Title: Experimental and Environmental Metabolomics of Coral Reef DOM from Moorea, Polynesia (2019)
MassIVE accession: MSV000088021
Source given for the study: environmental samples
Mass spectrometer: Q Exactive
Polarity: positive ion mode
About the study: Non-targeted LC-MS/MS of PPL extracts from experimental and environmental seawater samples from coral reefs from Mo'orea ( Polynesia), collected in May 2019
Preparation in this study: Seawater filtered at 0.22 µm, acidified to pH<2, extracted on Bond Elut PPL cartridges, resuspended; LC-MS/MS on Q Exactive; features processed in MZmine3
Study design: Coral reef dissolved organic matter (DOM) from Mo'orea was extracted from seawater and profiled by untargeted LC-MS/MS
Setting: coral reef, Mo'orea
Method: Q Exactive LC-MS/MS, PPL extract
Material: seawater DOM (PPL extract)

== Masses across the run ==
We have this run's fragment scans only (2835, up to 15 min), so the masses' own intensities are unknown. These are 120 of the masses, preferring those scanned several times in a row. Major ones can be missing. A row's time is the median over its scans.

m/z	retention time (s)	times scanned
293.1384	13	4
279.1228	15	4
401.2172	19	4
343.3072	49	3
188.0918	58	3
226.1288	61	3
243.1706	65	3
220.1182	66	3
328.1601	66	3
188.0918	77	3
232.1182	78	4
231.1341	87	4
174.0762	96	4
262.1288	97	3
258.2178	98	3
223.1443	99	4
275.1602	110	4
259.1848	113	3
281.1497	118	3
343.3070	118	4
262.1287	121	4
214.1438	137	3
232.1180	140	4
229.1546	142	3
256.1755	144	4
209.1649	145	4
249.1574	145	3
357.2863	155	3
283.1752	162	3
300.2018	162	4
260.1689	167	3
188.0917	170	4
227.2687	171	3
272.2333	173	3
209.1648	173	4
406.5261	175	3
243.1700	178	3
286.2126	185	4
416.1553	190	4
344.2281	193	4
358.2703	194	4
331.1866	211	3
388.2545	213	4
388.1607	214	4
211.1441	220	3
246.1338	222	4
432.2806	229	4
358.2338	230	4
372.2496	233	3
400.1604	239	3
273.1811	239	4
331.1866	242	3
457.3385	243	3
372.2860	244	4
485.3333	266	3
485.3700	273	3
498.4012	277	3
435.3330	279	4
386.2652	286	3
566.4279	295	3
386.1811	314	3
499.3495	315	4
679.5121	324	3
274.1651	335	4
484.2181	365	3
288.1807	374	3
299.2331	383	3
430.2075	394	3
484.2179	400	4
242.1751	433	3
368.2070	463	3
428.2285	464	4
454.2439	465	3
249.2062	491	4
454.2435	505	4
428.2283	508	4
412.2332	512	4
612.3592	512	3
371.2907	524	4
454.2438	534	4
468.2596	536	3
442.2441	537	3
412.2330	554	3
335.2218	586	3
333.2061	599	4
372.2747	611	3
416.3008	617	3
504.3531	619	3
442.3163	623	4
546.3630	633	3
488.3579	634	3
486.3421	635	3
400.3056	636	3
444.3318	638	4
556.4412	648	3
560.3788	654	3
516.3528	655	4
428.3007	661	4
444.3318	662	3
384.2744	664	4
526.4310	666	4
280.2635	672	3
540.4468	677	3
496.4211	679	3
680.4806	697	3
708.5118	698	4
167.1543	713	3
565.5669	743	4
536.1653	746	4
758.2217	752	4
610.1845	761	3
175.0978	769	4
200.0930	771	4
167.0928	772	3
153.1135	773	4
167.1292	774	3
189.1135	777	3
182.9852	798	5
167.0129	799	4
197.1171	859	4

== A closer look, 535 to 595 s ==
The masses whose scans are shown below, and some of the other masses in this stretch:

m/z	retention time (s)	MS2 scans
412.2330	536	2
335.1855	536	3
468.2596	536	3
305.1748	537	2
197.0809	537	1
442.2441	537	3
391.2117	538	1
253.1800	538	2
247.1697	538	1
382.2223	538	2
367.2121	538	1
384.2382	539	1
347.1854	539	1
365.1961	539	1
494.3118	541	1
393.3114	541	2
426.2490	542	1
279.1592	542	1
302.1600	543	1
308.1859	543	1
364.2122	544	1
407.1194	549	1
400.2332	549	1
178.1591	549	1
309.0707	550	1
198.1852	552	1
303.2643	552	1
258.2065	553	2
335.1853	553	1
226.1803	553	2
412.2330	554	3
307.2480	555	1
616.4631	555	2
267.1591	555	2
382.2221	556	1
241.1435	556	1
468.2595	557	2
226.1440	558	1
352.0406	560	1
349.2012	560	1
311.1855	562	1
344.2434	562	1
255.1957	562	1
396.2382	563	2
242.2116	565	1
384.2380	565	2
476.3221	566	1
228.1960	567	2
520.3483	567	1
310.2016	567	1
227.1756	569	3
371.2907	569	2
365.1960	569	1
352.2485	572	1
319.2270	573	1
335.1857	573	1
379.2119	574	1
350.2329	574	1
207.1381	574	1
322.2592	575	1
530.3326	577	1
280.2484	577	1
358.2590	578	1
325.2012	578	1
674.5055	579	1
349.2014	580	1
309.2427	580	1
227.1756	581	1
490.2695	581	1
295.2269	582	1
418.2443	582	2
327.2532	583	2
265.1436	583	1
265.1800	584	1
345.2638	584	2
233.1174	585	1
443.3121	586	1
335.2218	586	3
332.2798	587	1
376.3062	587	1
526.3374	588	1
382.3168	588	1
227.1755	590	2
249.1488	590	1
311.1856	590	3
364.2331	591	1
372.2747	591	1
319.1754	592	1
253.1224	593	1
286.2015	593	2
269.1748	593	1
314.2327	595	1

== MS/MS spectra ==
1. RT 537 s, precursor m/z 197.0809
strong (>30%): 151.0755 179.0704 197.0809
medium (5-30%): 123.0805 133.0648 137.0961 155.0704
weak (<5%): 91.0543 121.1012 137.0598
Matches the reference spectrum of Xanthoxylin. Formula C10H12O4, ion [M+H]+, structure COc1cc(O)c(C(C)=O)c(OC)c1.
Peak assignments:
  91.0543 C7H7+ (loss of C3H6O4)
  123.0805 C8H11O+ (loss of C2H2O3)
  133.0648 C9H9O+ (loss of CH2O2 + H2O)
  137.0598 C8H9O2+ (loss of C2H4O2)
  151.0755 C9H11O2+ (loss of CH2O2)
  155.0704 C8H11O3+ (loss of C2H2O)
  179.0704 C10H11O3+ (loss of H2O)
  197.0809 C10H13O4+ (precursor)

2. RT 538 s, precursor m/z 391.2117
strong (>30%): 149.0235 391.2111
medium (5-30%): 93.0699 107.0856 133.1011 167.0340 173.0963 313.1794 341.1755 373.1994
The ion is C22H31O6+. (p = 1.00).
Peak assignments:
  93.0699 C7H9+
  107.0856 C8H11+
  133.1011 C10H13+
  149.0235 C8H5O3+
  167.0340 C8H7O4+
  173.0963 C12H13O+
  313.1794 C20H25O3+ (loss of C2H6O3)
  341.1755 C21H25O4+
  391.2111 C22H31O6+ (precursor)

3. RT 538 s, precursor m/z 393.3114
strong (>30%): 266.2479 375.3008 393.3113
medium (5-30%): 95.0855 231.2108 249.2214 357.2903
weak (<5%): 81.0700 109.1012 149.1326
The ion is C23H41N2O3+. (p = 0.94).
Peak assignments:
  81.0700 C6H9+
  95.0855 C7H11+
  109.1012 C8H13+
  149.1326 C11H17+
  231.2108 C17H27+ (loss of C6H14N2O3)
  249.2214 C17H29O+ (loss of C6H12N2O2)
  266.2479 C17H32NO+ (loss of C6H9NO2)
  357.2903 C23H37N2O+ (loss of 2 H2O)
  375.3008 C23H39N2O2+ (loss of H2O)
  393.3113 C23H41N2O3+ (precursor)

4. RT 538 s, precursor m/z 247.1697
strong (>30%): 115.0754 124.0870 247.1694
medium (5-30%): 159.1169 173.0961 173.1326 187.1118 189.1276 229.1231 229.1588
The ion is C16H23O2+. (p = 0.99).
Peak assignments:
  115.0754 C6H11O2+ (loss of C10H12)
  159.1169 C12H15+ (loss of C4H8O2)
  173.0961 C12H13O+ (loss of C4H10O)
  173.1326 C13H17+ (loss of C3H6O2)
  187.1118 C13H15O+ (loss of C3H8O)
  189.1276 C13H17O+ (loss of C3H6O)
  229.1588 C16H21O+ (loss of H2O)
  247.1694 C16H23O2+ (precursor)

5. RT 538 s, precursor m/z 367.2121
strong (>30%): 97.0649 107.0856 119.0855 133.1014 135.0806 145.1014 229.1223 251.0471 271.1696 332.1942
Ion C20H31O6+, likely [M+H]+ of C20H30O6; structure open. (p = 0.79).
Peak assignments:
  97.0649 C6H9O+
  107.0856 C8H11+
  119.0855 C9H11+
  133.1014 C10H13+
  135.0806 C9H11O+
  145.1014 C11H13+
  271.1696 C18H23O2+

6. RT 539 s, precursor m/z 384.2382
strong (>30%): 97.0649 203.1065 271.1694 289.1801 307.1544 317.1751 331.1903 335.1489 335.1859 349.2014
Comes out with scan 5, and together they fit one molecule, C20H30O6, as [M+H]+ there and [M+NH4]+ here. The ion is then C20H34NO6+.
Peak assignments:
  97.0649 C6H9O+
  203.1065 C13H15O2+
  271.1694 C18H23O2+
  289.1801 C18H25O3+
  307.1544 C17H23O5+
  317.1751 C19H25O4+
  331.1903 C20H27O4+ (loss of 2 H2O + NH3)
  335.1859 C19H27O5+
  349.2014 C20H29O5+ (loss of H2O + NH3)

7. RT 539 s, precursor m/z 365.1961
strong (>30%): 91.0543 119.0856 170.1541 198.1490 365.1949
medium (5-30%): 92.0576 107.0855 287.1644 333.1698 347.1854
Ion C20H29O6+, likely [M+H]+ of C20H28O6; structure open. (p = 0.87).
Peak assignments:
  91.0543 C7H7+
  107.0855 C8H11+
  119.0856 C9H11+
  287.1644 C18H23O3+ (loss of C2H6O3)
  333.1698 C19H25O5+ (loss of CH4O)
  347.1854 C20H27O5+ (loss of H2O)
  365.1949 C20H29O6+ (precursor)

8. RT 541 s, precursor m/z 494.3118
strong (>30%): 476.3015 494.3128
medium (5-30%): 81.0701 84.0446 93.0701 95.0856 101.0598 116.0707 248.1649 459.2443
The ion is C27H44NO7+. (p = 1.00).
Peak assignments:
  81.0701 C6H9+
  84.0446 C4H6NO+
  93.0701 C7H9+
  95.0856 C7H11+
  101.0598 C5H9O2+
  116.0707 C5H10NO2+
  248.1649 C15H22NO2+
  476.3015 C27H42NO6+ (loss of H2O)
  494.3128 C27H44NO7+ (precursor)

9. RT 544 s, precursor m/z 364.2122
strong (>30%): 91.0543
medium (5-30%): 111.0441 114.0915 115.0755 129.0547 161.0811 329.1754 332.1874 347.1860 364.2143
The ion is C20H30NO5+. (p = 0.98).
Peak assignments:
  91.0543 C7H7+
  111.0441 C6H7O2+
  114.0915 C6H12NO+
  115.0755 C6H11O2+
  129.0547 C6H9O3+
  161.0811 C7H13O4+
  329.1754 C20H25O4+ (loss of H2O + NH3)
  347.1860 C20H27O5+ (loss of NH3)
  364.2143 C20H30NO5+ (precursor)

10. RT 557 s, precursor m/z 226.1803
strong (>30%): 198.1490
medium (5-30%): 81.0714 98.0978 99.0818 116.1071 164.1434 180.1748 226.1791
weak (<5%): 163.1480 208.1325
The ion is C13H24NO2+. (p = 0.97).
Peak assignments:
  116.1071 C6H14NO+ (loss of C7H10O)
  163.1480 C12H19+ (loss of CH5NO2)
  164.1434 C11H18N+ (loss of C2H6O2)
  180.1748 C12H22N+ (loss of CH2O2)
  198.1490 C11H20NO2+ (loss of C2H4)
  226.1791 C13H24NO2+ (precursor)

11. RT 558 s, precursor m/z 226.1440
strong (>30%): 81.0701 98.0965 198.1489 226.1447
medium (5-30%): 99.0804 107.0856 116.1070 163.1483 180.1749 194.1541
The ion is C12H20NO3+. (p = 1.00).
Peak assignments:
  81.0701 C6H9+ (loss of C6H11NO3)
  98.0965 C6H12N+ (loss of C6H8O3)
  99.0804 C6H11O+ (loss of C6H9NO2)
  107.0856 C8H11+ (loss of C4H9NO3)
  116.1070 C6H14NO+ (loss of C6H6O2)
  198.1489 C11H20NO2+ (loss of CO)
  226.1447 C12H20NO3+ (precursor)

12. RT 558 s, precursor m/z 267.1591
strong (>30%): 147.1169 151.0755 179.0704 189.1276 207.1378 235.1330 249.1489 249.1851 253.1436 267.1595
The ion is C15H23O4+. (p = 1.00).
Peak assignments:
  147.1169 C11H15+ (loss of C4H8O4)
  151.0755 C9H11O2+ (loss of C6H12O2)
  179.0704 C10H11O3+ (loss of C5H12O)
  189.1276 C13H17O+ (loss of C2H6O3)
  207.1378 C13H19O2+ (loss of C2H4O2)
  235.1330 C14H19O3+ (loss of CH4O)
  249.1489 C15H21O3+ (loss of H2O)
  253.1436 C14H21O4+ (loss of CH2)
  267.1595 C15H23O4+ (precursor)

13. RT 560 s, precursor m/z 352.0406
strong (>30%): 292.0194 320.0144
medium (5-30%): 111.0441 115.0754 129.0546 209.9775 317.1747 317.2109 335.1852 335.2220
Candidate ion formulas, none certain: C16H15ClNO4S+, score 0.18. Precursor loses CH4O to 320.0144, C2H4O2 to 292.0194. Fragments with one fitting formula: 129.0546 C6H9O3+, 115.0754 C6H11O2+, 111.0441 C6H7O2+.

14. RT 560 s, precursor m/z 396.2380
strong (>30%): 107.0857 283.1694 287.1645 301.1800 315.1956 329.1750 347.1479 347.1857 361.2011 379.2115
Ion C21H34NO6+, likely [M+NH4]+ of C21H30O6; structure open. (p = 0.98).
Peak assignments:
  107.0857 C8H11+
  283.1694 C19H23O2+
  287.1645 C18H23O3+
  301.1800 C19H25O3+
  315.1956 C20H27O3+
  329.1750 C20H25O4+
  347.1857 C20H27O5+
  361.2011 C21H29O5+ (loss of H2O + NH3)
  379.2115 C21H31O6+ (loss of NH3)

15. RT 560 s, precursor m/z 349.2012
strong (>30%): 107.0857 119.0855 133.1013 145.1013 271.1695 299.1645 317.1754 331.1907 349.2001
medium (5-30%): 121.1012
The ion is C20H29O5+. (p = 1.00).
Peak assignments:
  107.0857 C8H11+
  119.0855 C9H11+
  121.1012 C9H13+
  133.1013 C10H13+
  145.1013 C11H13+
  271.1695 C18H23O2+ (loss of C2H6O3)
  299.1645 C19H23O3+
  317.1754 C19H25O4+ (loss of CH4O)
  331.1907 C20H27O4+ (loss of H2O)
  349.2001 C20H29O5+ (precursor)

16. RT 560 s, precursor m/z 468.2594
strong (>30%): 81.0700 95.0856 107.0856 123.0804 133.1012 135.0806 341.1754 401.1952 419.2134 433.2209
Ion C24H38NO8+, likely [M+NH4]+ of C24H34O8; structure open. (p = 0.94).
Peak assignments:
  81.0700 C6H9+
  95.0856 C7H11+
  107.0856 C8H11+
  123.0804 C8H11O+
  133.1012 C10H13+
  135.0806 C9H11O+
  341.1754 C21H25O4+
  401.1952 C23H29O6+
  433.2209 C24H33O7+ (loss of H2O + NH3)

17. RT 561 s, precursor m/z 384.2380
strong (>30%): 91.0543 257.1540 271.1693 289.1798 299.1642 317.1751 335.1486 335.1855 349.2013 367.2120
Ion C20H34NO6+, likely [M+NH4]+ of C20H30O6; structure open. (p = 0.98).
Peak assignments:
  91.0543 C7H7+
  257.1540 C17H21O2+
  271.1693 C18H23O2+
  289.1798 C18H25O3+
  299.1642 C19H23O3+
  317.1751 C19H25O4+
  335.1855 C19H27O5+
  349.2013 C20H29O5+ (loss of H2O + NH3)
  367.2120 C20H31O6+ (loss of NH3)

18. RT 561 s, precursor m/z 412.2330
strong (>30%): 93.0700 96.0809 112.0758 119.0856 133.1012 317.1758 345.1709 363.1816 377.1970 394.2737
The ion is C21H34NO7+. (p = 0.98).
Peak assignments:
  93.0700 C7H9+
  119.0856 C9H11+
  133.1012 C10H13+
  317.1758 C19H25O4+
  345.1709 C20H25O5+
  363.1816 C20H27O6+
  377.1970 C21H29O6+ (loss of H2O + NH3)

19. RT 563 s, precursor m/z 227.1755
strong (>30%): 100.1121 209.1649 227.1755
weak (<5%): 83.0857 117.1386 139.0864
The ion is C12H23N2O2+. (p = 1.00).
Peak assignments:
  83.0857 C6H11+ (loss of C6H12N2O2)
  100.1121 C6H14N+ (loss of C6H9NO2)
  209.1649 C12H21N2O+ (loss of H2O)
  227.1755 C12H23N2O2+ (precursor)

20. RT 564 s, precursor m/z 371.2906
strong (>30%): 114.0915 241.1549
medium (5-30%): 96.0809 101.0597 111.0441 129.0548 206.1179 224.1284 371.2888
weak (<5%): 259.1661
Tentatively 6-[6-(octanoylamino)hexanoylamino]hexanoic acid, CCCCCCCC(=O)NCCCCCC(=O)NCCCCCC(=O)O or a related isomer (C20H38N2O4, [M+H]+). (p = 0.51).
Peak assignments:
  96.0809 C6H10N+
  101.0597 C5H9O2+
  111.0441 C6H7O2+
  114.0915 C6H12NO+
  129.0548 C6H9O3+
  241.1549 C12H21N2O3+ (loss of C8H18O)
  259.1661 C12H23N2O4+ (loss of C8H16)
  371.2888 C20H39N2O4+ (precursor)

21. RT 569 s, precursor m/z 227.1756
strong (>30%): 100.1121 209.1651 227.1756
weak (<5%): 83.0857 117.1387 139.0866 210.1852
The ion is C12H23N2O2+. (p = 1.00).
Peak assignments:
  83.0857 C6H11+ (loss of C6H12N2O2)
  100.1121 C6H14N+ (loss of C6H9NO2)
  209.1651 C12H21N2O+ (loss of H2O)
  227.1756 C12H23N2O2+ (precursor)

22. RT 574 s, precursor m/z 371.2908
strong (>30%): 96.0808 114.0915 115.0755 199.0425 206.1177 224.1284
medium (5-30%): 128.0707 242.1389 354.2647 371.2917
Ion C20H39N2O4+, likely [M+H]+ of C20H38N2O4; structure open. (p = 0.98).
Peak assignments:
  96.0808 C6H10N+
  114.0915 C6H12NO+
  115.0755 C6H11O2+
  128.0707 C6H10NO2+
  242.1389 C12H20NO4+ (loss of C8H19N)
  354.2647 C20H36NO4+ (loss of NH3)
  371.2917 C20H39N2O4+ (precursor)

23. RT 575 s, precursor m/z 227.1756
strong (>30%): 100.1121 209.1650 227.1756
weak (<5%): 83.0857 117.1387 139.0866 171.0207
The ion is C12H23N2O2+. (p = 1.00).
Peak assignments:
  83.0857 C6H11+ (loss of C6H12N2O2)
  100.1121 C6H14N+ (loss of C6H9NO2)
  209.1650 C12H21N2O+ (loss of H2O)
  227.1756 C12H23N2O2+ (precursor)

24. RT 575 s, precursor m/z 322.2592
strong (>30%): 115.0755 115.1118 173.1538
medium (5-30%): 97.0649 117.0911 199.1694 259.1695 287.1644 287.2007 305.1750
Ion C16H36NO5+, likely [M+NH4]+ of C16H32O5; structure open. (p = 0.90).
Peak assignments:
  97.0649 C6H9O+
  115.0755 C6H11O2+
  115.1118 C7H15O+
  117.0911 C6H13O2+
  173.1538 C10H21O2+ (loss of C6H15NO3)

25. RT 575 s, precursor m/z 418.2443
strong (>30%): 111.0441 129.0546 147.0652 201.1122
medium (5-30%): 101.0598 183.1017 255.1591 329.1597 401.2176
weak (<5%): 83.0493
Formula C20H32O8, ion [M+NH4]+. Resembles (AA-BD)2 cylic (O=C1CCCCC(=O)OCCCCOC(=O)CCCCC(=O)OCCCCO1) but not peak for peak; possibly an isomer.
Peak assignments:
  83.0493 C5H7O+
  101.0598 C5H9O2+
  111.0441 C6H7O2+
  129.0546 C6H9O3+
  147.0652 C6H11O4+
  183.1017 C10H15O3+
  201.1122 C10H17O4+
  255.1591 C14H23O4+ (loss of C6H13NO4)
  401.2176 C20H33O8+ (loss of NH3)

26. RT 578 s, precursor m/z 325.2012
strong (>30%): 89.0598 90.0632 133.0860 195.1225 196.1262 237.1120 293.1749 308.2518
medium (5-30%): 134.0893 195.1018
Ion C18H29O5+, likely [M+H]+ of C18H28O5; structure open. (p = 0.87).
Peak assignments:
  195.1018 C11H15O3+ (loss of C7H14O2)
  195.1225 C8H19O5+ (loss of C10H10)
  237.1120 C13H17O4+ (loss of C5H12O)
  293.1749 C17H25O4+ (loss of CH4O)

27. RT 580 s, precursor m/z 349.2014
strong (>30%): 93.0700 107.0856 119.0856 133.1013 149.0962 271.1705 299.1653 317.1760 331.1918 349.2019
The ion is C20H29O5+. (p = 1.00).
Peak assignments:
  93.0700 C7H9+
  107.0856 C8H11+
  119.0856 C9H11+
  133.1013 C10H13+
  149.0962 C10H13O+
  299.1653 C19H23O3+
  317.1760 C19H25O4+ (loss of CH4O)
  331.1918 C20H27O4+ (loss of H2O)
  349.2019 C20H29O5+ (precursor)

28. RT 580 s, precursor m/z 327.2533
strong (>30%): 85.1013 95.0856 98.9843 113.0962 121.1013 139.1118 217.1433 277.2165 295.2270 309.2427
Ion C19H35O4+, likely [M+H]+ of C19H34O4; structure open. (p = 0.95).
Peak assignments:
  85.1013 C6H13+
  95.0856 C7H11+
  113.0962 C7H13O+
  121.1013 C9H13+
  139.1118 C9H15O+ (loss of C10H20O3)
  217.1433 C11H21O4+ (loss of C8H14)
  277.2165 C18H29O2+
  295.2270 C18H31O3+ (loss of CH4O)
  309.2427 C19H33O3+ (loss of H2O)

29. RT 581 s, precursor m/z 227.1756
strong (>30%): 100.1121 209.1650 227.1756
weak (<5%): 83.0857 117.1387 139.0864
The ion is C12H23N2O2+. (p = 1.00).
Peak assignments:
  83.0857 C6H11+ (loss of C6H12N2O2)
  100.1121 C6H14N+ (loss of C6H9NO2)
  209.1650 C12H21N2O+ (loss of H2O)
  227.1756 C12H23N2O2+ (precursor)

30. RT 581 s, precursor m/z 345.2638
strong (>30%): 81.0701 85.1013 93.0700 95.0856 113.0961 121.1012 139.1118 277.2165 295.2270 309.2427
A weak lead: FA 18:1;O3 methyl ester, C19H36O5, [M+H]+. (p = 0.54).
Peak assignments:
  81.0701 C6H9+
  85.1013 C6H13+
  93.0700 C7H9+
  95.0856 C7H11+
  113.0961 C7H13O+
  121.1012 C9H13+
  139.1118 C9H15O+
  277.2165 C18H29O2+
  295.2270 C18H31O3+
  309.2427 C19H33O3+ (loss of 2 H2O)

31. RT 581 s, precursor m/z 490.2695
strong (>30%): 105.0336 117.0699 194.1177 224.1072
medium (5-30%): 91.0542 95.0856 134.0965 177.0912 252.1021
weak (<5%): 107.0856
Ion C29H36N3O4+, likely [M+NH4]+ of C29H32N2O4; structure open. (p = 0.77).
Ranked candidates for C29H32N2O4 [M+NH4]+:
  CC(=O)OCC(Cc1ccccc1)NC(=O)C(CCCc1ccccc1)NC(=O)c1ccccc1 (in silico) 13%
  something else 87%
Peak assignments:
  91.0542 C7H7+
  95.0856 C7H11+
  105.0336 C7H5O+
  107.0856 C8H11+
  117.0699 C9H9+
  134.0965 C9H12N+
  177.0912 C11H13O2+
  194.1177 C11H16NO2+
  224.1072 C15H14NO+
  252.1021 C16H14NO2+

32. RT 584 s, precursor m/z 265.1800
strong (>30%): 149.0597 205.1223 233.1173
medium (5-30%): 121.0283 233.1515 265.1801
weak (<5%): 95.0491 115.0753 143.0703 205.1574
The ion is C16H25O3+. A better scan would help confirm this. (p = 0.92).
Peak assignments:
  95.0491 C6H7O+ (loss of C10H18O2)
  121.0283 C7H5O2+ (loss of C9H20O)
  149.0597 C9H9O2+ (loss of C7H16O)
  205.1223 C13H17O2+ (loss of C3H8O)
  265.1801 C16H25O3+ (precursor)

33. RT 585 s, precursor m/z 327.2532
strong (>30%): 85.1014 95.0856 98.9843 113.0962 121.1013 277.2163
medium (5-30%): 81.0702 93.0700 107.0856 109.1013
Elutes with scan 30, and the two masses fit one molecule, C19H36O5, as [M+H]+ there and [M+H-H2O]+ here. The ion is then C19H35O4+.
Peak assignments:
  81.0702 C6H9+
  85.1014 C6H13+
  93.0700 C7H9+
  95.0856 C7H11+
  107.0856 C8H11+
  109.1013 C8H13+
  113.0962 C7H13O+
  121.1013 C9H13+
  277.2163 C18H29O2+

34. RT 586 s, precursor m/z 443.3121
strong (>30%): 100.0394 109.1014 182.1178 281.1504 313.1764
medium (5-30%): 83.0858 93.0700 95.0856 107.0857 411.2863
Candidate ion formulas, none certain: C23H43N2O6+, score 0.70. Assuming C23H43N2O6+: assigned product ions: 411.2863 C22H39N2O5+, 313.1764 C15H25N2O5+, 182.1178 C10H16NO2+, 109.1014 C8H13+, 107.0857 C8H11+, 100.0394 C4H6NO2+, 95.0856 C7H11+, 93.0700 C7H9+, 83.0858 C6H11+. Precursor loses CH4O to 411.2863.

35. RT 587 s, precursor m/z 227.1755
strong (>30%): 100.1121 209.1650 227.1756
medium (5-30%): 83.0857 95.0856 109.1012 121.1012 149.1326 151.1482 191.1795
The ion is C12H23N2O2+. (p = 0.97).
Peak assignments:
  83.0857 C6H11+ (loss of C6H12N2O2)
  95.0856 C7H11+ (loss of C5H12N2O2)
  100.1121 C6H14N+ (loss of C6H9NO2)
  109.1012 C8H13+ (loss of C4H10N2O2)
  121.1012 C9H13+ (loss of C3H10N2O2)
  149.1326 C11H17+ (loss of CH6N2O2)
  151.1482 C11H19+ (loss of CH4N2O2)
  209.1650 C12H21N2O+ (loss of H2O)
  227.1756 C12H23N2O2+ (precursor)

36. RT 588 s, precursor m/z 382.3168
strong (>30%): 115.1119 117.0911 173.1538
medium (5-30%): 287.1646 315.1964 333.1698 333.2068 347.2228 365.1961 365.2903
Ion C19H44NO6+, likely [M+NH4]+ of C19H40O6; structure open. (p = 0.98).
Peak assignments:
  115.1119 C7H15O+
  117.0911 C6H13O2+
  173.1538 C10H21O2+
  365.2903 C19H41O6+ (loss of NH3)

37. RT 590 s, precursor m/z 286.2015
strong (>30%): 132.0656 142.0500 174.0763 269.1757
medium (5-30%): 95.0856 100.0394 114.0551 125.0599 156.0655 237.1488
The ion is C15H28NO4+. (p = 0.97).
Peak assignments:
  95.0856 C7H11+ (loss of C8H17NO4)
  100.0394 C4H6NO2+ (loss of C11H22O2)
  114.0551 C5H8NO2+ (loss of C10H20O2)
  125.0599 C7H9O2+ (loss of C8H19NO2)
  132.0656 C5H10NO3+ (loss of C10H18O)
  142.0500 C6H8NO3+ (loss of C9H20O)
  156.0655 C7H10NO3+ (loss of C8H18O)
  174.0763 C7H12NO4+ (loss of C8H16)
  237.1488 C14H21O3+
  269.1757 C15H25O4+ (loss of NH3)

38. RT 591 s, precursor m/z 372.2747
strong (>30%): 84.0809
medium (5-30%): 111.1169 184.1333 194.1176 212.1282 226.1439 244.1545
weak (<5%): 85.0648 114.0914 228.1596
Best ion formula, uncertain: C20H38NO5+. (p = 0.80).
Peak assignments:
  84.0809 C5H10N+
  111.1169 C8H15+
  114.0914 C6H12NO+
  184.1333 C10H18NO2+ (loss of C10H20O3)
  194.1176 C11H16NO2+
  212.1282 C11H18NO3+ (loss of C9H20O2)
  226.1439 C12H20NO3+ (loss of C8H18O2)
  228.1596 C12H22NO3+ (loss of C8H16O2)
  244.1545 C12H22NO4+ (loss of C8H16O)

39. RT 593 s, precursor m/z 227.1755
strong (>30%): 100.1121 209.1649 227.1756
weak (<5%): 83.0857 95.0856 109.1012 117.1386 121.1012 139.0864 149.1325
The ion is C12H23N2O2+. (p = 1.00).
Peak assignments:
  83.0857 C6H11+ (loss of C6H12N2O2)
  100.1121 C6H14N+ (loss of C6H9NO2)
  209.1649 C12H21N2O+ (loss of H2O)
  227.1756 C12H23N2O2+ (precursor)

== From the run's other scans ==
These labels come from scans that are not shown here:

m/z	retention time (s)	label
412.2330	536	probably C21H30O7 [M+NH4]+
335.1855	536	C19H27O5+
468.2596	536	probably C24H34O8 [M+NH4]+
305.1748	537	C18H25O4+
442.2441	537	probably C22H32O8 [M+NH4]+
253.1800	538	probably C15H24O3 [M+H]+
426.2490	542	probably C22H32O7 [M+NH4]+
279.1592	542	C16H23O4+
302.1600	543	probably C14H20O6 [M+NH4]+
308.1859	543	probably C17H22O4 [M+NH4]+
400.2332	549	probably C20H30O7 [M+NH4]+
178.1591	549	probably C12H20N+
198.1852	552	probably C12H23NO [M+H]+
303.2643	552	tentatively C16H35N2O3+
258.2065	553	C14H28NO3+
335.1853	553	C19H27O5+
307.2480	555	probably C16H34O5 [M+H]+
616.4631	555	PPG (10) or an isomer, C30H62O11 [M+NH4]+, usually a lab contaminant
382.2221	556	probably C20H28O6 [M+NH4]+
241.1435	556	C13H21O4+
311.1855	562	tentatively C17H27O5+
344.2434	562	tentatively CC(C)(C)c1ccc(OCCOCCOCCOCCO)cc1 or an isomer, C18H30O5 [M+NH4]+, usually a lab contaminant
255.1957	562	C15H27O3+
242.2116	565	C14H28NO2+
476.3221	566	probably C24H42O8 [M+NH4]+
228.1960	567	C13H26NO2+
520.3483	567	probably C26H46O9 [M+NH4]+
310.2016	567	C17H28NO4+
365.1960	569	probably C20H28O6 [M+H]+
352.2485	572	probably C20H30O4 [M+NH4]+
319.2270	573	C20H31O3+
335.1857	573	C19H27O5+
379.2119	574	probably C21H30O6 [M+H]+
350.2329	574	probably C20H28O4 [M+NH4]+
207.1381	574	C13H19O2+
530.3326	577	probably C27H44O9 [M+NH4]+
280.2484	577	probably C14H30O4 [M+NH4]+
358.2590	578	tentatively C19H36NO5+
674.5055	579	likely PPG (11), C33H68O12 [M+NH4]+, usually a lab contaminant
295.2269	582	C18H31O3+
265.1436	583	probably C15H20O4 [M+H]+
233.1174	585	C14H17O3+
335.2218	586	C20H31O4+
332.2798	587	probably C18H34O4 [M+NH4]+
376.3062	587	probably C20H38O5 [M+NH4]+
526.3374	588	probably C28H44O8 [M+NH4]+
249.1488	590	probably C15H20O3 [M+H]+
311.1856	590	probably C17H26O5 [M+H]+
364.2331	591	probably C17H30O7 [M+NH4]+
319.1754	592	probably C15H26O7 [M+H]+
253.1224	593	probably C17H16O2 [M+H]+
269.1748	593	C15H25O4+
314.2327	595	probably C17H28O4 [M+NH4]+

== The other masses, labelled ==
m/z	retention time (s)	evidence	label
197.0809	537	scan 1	putatively Xanthoxylin, C10H12O4 [M+H]+
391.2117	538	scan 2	C22H31O6+
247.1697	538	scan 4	C16H23O2+
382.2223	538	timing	probably [M+NH4]+ of the molecule that gives 365.1961 (C20H28O6)
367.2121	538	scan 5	probably C20H30O6 [M+H]+
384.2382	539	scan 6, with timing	probably [M+NH4]+ of the molecule that gives 367.2121 (C20H30O6)
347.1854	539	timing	probably [M+H-H2O]+ of the molecule that gives 365.1961 (C20H28O6)
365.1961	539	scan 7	probably C20H28O6 [M+H]+
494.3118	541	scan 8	C27H44NO7+
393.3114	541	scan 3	C23H41N2O3+
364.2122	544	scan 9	C20H30NO5+
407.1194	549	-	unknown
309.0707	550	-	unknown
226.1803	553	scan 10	C13H24NO2+
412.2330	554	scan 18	C21H34NO7+
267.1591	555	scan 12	C15H23O4+
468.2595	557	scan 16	probably C24H34O8 [M+NH4]+
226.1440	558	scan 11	C12H20NO3+
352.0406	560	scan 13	unknown
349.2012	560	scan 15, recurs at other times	C20H29O5+ (perhaps background, or a peak's tail)
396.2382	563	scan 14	probably C21H30O6 [M+NH4]+
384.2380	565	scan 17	probably C20H30O6 [M+NH4]+
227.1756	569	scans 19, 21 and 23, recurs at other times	C12H23N2O2+ (perhaps background, or a peak's tail)
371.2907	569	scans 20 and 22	tentatively 6-[6-(octanoylamino)hexanoylamino]hexanoic acid or an isomer, C20H38N2O4 [M+H]+, usually a lab contaminant
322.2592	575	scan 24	probably C16H32O5 [M+NH4]+
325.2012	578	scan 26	probably C18H28O5 [M+H]+
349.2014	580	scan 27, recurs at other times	C20H29O5+ (perhaps background, or a peak's tail)
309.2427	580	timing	probably [M+H-2H2O]+ of the molecule that gives 345.2638 (tentatively FA 18:1;O3 methyl ester)
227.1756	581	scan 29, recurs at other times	C12H23N2O2+ (perhaps background, or a peak's tail)
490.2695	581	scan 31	probably C29H32N2O4 [M+NH4]+
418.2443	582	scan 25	tentatively (AA-BD)2 cylic or an isomer, C20H32O8 [M+NH4]+, usually a lab contaminant
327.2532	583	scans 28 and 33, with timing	probably [M+H-H2O]+ of the molecule that gives 345.2638 (tentatively FA 18:1;O3 methyl ester)
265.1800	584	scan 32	probably C16H25O3+
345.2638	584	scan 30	tentatively FA 18:1;O3 methyl ester, C19H36O5 [M+H]+
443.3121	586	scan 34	unknown
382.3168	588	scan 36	probably C19H40O6 [M+NH4]+
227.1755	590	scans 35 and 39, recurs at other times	C12H23N2O2+ (perhaps background, or a peak's tail)
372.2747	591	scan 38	tentatively C20H38NO5+, in a PEG-type series, so probably a contaminant
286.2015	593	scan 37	C15H28NO4+

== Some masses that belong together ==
- At 538 s, 2 masses probably come from one molecule, C20H30O6: 367.2121 [M+H]+ and 384.2382 [M+NH4]+.
- At 539 s, 3 masses probably come from one molecule, C20H28O6: 365.1961 [M+H]+, 382.2223 [M+NH4]+ and 347.1854 [M+H-H2O]+.
- At 584 s, 3 masses probably come from one molecule, tentatively FA 18:1;O3 methyl ester (C19H36O5): 345.2638 [M+H]+, 327.2532 [M+H-H2O]+ and 309.2427 [M+H-2H2O]+.